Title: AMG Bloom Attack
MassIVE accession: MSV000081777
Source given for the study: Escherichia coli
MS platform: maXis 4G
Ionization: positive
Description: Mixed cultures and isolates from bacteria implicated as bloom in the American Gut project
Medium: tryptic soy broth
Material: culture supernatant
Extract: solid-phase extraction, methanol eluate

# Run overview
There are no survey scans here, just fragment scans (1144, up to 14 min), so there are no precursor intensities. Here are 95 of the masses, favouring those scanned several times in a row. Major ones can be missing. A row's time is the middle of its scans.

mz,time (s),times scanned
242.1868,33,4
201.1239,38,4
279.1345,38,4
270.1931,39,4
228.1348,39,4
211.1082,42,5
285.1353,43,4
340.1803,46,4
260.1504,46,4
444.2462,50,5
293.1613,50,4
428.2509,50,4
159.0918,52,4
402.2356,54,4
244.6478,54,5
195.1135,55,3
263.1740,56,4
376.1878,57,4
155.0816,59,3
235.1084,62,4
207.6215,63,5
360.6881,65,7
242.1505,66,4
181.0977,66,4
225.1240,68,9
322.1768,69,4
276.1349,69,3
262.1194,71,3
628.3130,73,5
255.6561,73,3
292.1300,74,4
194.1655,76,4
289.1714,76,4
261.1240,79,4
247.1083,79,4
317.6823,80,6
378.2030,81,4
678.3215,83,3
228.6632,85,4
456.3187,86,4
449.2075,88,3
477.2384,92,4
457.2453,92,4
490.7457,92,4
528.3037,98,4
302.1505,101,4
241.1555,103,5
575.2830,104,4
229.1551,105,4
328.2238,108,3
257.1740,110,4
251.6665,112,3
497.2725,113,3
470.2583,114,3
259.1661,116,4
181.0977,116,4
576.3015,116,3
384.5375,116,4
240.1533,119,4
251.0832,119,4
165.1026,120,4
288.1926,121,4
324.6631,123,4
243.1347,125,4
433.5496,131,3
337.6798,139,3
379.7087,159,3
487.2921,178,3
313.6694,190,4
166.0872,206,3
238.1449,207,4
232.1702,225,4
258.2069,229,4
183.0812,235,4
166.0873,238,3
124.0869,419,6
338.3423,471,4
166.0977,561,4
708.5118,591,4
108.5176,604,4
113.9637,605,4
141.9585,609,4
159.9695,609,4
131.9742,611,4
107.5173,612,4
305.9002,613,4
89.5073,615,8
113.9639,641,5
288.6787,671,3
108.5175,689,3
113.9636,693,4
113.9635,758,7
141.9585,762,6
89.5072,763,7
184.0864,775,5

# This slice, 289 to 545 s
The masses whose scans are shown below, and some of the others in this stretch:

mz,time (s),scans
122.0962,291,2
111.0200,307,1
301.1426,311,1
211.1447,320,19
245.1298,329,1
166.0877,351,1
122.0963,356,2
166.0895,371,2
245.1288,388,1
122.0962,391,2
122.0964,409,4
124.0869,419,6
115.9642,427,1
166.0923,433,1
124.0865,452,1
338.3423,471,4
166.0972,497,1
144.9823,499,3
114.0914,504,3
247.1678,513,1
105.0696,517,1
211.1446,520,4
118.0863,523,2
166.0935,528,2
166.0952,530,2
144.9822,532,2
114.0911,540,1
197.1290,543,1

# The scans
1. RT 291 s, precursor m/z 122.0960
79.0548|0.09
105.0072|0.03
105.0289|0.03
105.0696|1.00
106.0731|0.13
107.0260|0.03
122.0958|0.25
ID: The ion is C8H12N+. Estimated probability 1.00. Likely class: Benzene and substituted derivatives.
Peak formulas, by exact mass: 79.0548: C6H7+; 105.0696: C8H9+; 122.0958: precursor

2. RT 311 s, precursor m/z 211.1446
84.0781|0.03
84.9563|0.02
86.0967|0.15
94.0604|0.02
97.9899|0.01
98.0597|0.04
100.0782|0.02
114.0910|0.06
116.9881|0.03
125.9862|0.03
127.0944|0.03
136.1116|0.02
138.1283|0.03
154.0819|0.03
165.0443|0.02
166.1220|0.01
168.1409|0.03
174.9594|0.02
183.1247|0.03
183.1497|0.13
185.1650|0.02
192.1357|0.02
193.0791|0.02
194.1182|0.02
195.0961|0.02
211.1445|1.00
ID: The ion is C11H19N2O2+. Estimated probability 1.00. Likely class: Carboxylic acids and derivatives.
Chance of each structure for C11H18N2O2 [M+H]+: Cyclo(proline-leucine), CC(C)CC1NC(=O)C2CCCN2C1=O, p=0.25; CCCCC1NC(=O)C2CCCN2C1=O, p=0.10; none of these, p=0.65
Peak formulas, by exact mass: 86.0967: C5H12N+; 98.0597: C5H8NO+; 114.0910: C6H12NO+; 136.1116: C9H14N+; 138.1283: C9H16N+; 166.1220: C10H16NO+; 183.1497: C10H19N2O+; 194.1182: C11H16NO2+; 211.1445: precursor

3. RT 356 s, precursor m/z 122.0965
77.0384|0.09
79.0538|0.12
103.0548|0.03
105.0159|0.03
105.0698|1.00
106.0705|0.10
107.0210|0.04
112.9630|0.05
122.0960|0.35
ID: The ion is C8H12N+. Estimated probability 1.00.
Peak formulas, by exact mass: 77.0384: C6H5+; 79.0538: C6H7+; 105.0698: C8H9+; 122.0960: precursor

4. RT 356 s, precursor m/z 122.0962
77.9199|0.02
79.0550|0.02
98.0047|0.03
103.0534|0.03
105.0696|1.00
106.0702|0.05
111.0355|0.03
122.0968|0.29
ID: The ion is C8H12N+. Estimated probability 1.00. Likely class: Benzene and substituted derivatives.
Peak formulas, by exact mass: 105.0696: C8H9+; 122.0968: precursor

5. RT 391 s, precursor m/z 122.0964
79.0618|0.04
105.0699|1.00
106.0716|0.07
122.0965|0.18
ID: The ion is C8H12N+. Estimated probability 1.00.
Peak formulas, by exact mass: 105.0699: C8H9+; 122.0965: precursor

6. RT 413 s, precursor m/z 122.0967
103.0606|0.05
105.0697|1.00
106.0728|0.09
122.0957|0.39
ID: The ion is C8H12N+. Estimated probability 1.00.
Peak formulas, by exact mass: 105.0697: C8H9+; 122.0957: precursor

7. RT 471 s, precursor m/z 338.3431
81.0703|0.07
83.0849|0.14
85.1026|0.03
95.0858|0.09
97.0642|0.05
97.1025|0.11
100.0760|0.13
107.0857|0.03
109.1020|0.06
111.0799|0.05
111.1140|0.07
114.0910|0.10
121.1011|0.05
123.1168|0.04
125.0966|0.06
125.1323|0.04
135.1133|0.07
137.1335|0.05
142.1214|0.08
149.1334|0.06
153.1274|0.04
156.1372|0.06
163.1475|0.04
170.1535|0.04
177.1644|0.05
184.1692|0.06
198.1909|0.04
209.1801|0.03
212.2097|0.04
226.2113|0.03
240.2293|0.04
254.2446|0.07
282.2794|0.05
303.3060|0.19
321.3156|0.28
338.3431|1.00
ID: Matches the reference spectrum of FA 22:1 amide: C22H43NO, ion [M+H]+.
Peak formulas, by exact mass: 81.0703: C6H9+; 83.0849: C6H11+; 85.1026: C6H13+; 95.0858: C7H11+; 97.0642: C6H9O+; 97.1025: C7H13+; 100.0760: C5H10NO+; 107.0857: C8H11+; 109.1020: C8H13+; 111.0799: C7H11O+; 114.0910: C6H12NO+; 121.1011: C9H13+; 123.1168: C9H15+; 125.0966: C8H13O+; 125.1323: C9H17+; 137.1335: C10H17+; 142.1214: C8H16NO+; 149.1334: C11H17+; 153.1274: C10H17O+; 156.1372: C9H18NO+; 163.1475: C12H19+; 170.1535: C10H20NO+; 177.1644: C13H21+; 184.1692: C11H22NO+; 282.2794: C18H36NO+; 303.3060: C22H39+; 321.3156: C22H41O+; 338.3431: precursor

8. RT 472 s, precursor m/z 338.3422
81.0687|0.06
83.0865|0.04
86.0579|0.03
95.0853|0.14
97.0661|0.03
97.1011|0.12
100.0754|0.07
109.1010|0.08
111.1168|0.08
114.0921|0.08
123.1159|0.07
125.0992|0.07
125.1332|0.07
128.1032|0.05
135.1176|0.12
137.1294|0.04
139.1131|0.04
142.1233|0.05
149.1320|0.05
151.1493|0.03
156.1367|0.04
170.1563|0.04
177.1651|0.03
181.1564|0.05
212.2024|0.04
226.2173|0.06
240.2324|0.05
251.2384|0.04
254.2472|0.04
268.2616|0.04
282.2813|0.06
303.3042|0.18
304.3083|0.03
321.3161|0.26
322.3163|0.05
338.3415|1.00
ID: Ion C22H44NO+, likely [M+H]+ of C22H43NO; structure open. Estimated probability 0.96.
Peak formulas, by exact mass: 81.0687: C6H9+; 83.0865: C6H11+; 95.0853: C7H11+; 97.0661: C6H9O+; 97.1011: C7H13+; 100.0754: C5H10NO+; 109.1010: C8H13+; 111.1168: C8H15+; 114.0921: C6H12NO+; 123.1159: C9H15+; 125.1332: C9H17+; 135.1176: C10H15+; 139.1131: C9H15O+; 142.1233: C8H16NO+; 149.1320: C11H17+; 151.1493: C11H19+; 156.1367: C9H18NO+; 177.1651: C13H21+; 212.2024: C13H26NO+; 226.2173: C14H28NO+; 240.2324: C15H30NO+; 251.2384: C17H31O+; 254.2472: C16H32NO+; 268.2616: C17H34NO+; 282.2813: C18H36NO+; 303.3042: C22H39+; 321.3161: C22H41O+; 338.3415: precursor

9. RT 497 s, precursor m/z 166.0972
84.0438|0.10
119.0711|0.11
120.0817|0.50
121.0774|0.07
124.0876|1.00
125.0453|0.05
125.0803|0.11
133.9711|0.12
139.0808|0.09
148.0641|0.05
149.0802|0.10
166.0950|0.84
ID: Mass differences fit C2H2O to 124.0876. Formula candidates: C8H12N3O+ 0.47. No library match.

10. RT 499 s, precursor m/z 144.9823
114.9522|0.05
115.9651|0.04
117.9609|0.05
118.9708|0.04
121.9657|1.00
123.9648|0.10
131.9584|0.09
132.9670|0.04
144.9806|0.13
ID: Reads as inorganic or metal-containing ion. Estimated probability 0.80.

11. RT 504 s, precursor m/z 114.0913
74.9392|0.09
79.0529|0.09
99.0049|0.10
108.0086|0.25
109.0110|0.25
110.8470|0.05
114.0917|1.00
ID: Best ion formula, uncertain: C6H12NO+.

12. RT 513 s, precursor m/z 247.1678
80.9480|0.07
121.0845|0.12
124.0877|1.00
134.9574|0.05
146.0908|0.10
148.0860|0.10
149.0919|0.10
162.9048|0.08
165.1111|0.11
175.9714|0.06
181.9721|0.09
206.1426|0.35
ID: The ion is C12H19N6+. A better scan would help confirm this. Estimated probability 0.96.
Peak formulas, by exact mass: 124.0877: C6H10N3+; 148.0860: C8H10N3+

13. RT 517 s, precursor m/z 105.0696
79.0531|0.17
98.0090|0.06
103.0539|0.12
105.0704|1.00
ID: The ion is C8H9+.

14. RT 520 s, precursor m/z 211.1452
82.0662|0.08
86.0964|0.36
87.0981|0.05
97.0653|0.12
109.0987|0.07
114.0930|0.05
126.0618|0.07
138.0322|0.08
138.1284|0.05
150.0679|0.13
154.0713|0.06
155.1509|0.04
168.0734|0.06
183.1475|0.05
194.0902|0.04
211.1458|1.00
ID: Best ion formula, uncertain: C11H19N2O2+. Estimated probability 0.64.
Chance of each structure for C11H18N2O2 [M+H]+: Cyclo(proline-leucine), CC(C)CC1NC(=O)C2CCCN2C1=O, p=0.08; CCCCC1NC(=O)C2CCCN2C1=O, p=0.05; none of these, p=0.87
Peak formulas, by exact mass: 82.0662: C5H8N+; 86.0964: C5H12N+; 97.0653: C6H9O+; 114.0930: C6H12NO+; 138.1284: C9H16N+; 183.1475: C10H19N2O+; 211.1458: precursor

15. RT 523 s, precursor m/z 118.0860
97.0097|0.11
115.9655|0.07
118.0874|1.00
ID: The ion is C5H12NO2+.

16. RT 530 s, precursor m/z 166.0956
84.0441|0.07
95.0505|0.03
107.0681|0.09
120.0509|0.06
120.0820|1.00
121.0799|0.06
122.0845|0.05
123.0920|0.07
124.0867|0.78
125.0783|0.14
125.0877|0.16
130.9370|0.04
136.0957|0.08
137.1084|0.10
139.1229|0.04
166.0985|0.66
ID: Small ions: 136.0957 C5H14NO3+. No formula scored well. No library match.

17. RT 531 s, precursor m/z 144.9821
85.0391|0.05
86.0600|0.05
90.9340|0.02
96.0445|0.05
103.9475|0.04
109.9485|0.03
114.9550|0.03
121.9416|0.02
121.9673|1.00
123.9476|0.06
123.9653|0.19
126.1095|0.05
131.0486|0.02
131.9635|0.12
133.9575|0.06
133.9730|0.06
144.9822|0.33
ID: Reads as inorganic or metal-containing ion. Estimated probability 0.80.

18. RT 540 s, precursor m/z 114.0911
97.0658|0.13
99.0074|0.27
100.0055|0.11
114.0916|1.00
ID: Best ion formula, uncertain: C6H12NO+.

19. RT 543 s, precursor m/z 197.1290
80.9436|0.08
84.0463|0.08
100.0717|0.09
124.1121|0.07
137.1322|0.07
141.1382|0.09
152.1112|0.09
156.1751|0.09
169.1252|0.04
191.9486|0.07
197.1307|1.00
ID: Best ion formula, uncertain: C10H17N2O2+. A better scan would help confirm this.

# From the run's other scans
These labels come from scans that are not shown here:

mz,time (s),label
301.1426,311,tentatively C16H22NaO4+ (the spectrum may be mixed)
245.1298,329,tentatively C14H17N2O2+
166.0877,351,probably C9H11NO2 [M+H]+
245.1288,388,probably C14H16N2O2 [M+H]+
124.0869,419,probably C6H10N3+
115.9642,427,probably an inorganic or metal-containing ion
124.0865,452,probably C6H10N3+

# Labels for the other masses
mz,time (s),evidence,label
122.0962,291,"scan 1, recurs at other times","C8H12N+ (perhaps background, or a peak's tail)"
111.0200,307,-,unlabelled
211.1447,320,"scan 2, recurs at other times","C11H19N2O2+ (perhaps background, or a peak's tail)"
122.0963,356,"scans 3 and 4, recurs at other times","C8H12N+ (perhaps background, or a peak's tail)"
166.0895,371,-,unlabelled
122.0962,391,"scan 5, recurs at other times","C8H12N+ (perhaps background, or a peak's tail)"
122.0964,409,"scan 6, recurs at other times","C8H12N+ (perhaps background, or a peak's tail)"
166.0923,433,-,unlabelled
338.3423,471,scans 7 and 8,"putatively FA 22:1 amide, C22H43NO [M+H]+, usually a lab contaminant"
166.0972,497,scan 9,unlabelled
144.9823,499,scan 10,probably an inorganic or metal-containing ion
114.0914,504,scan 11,tentatively C6H12NO+
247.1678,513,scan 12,probably C12H19N6+
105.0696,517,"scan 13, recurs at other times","probably C8H9+ (perhaps background, or a peak's tail)"
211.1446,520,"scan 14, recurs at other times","tentatively C11H19N2O2+ (perhaps background, or a peak's tail)"
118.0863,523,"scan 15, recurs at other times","probably C5H12NO2+ (perhaps background, or a peak's tail)"
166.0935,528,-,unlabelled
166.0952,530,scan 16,unlabelled
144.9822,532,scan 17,probably an inorganic or metal-containing ion
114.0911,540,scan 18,tentatively C6H12NO+
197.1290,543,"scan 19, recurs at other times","tentatively C10H17N2O2+ (perhaps background, or a peak's tail)"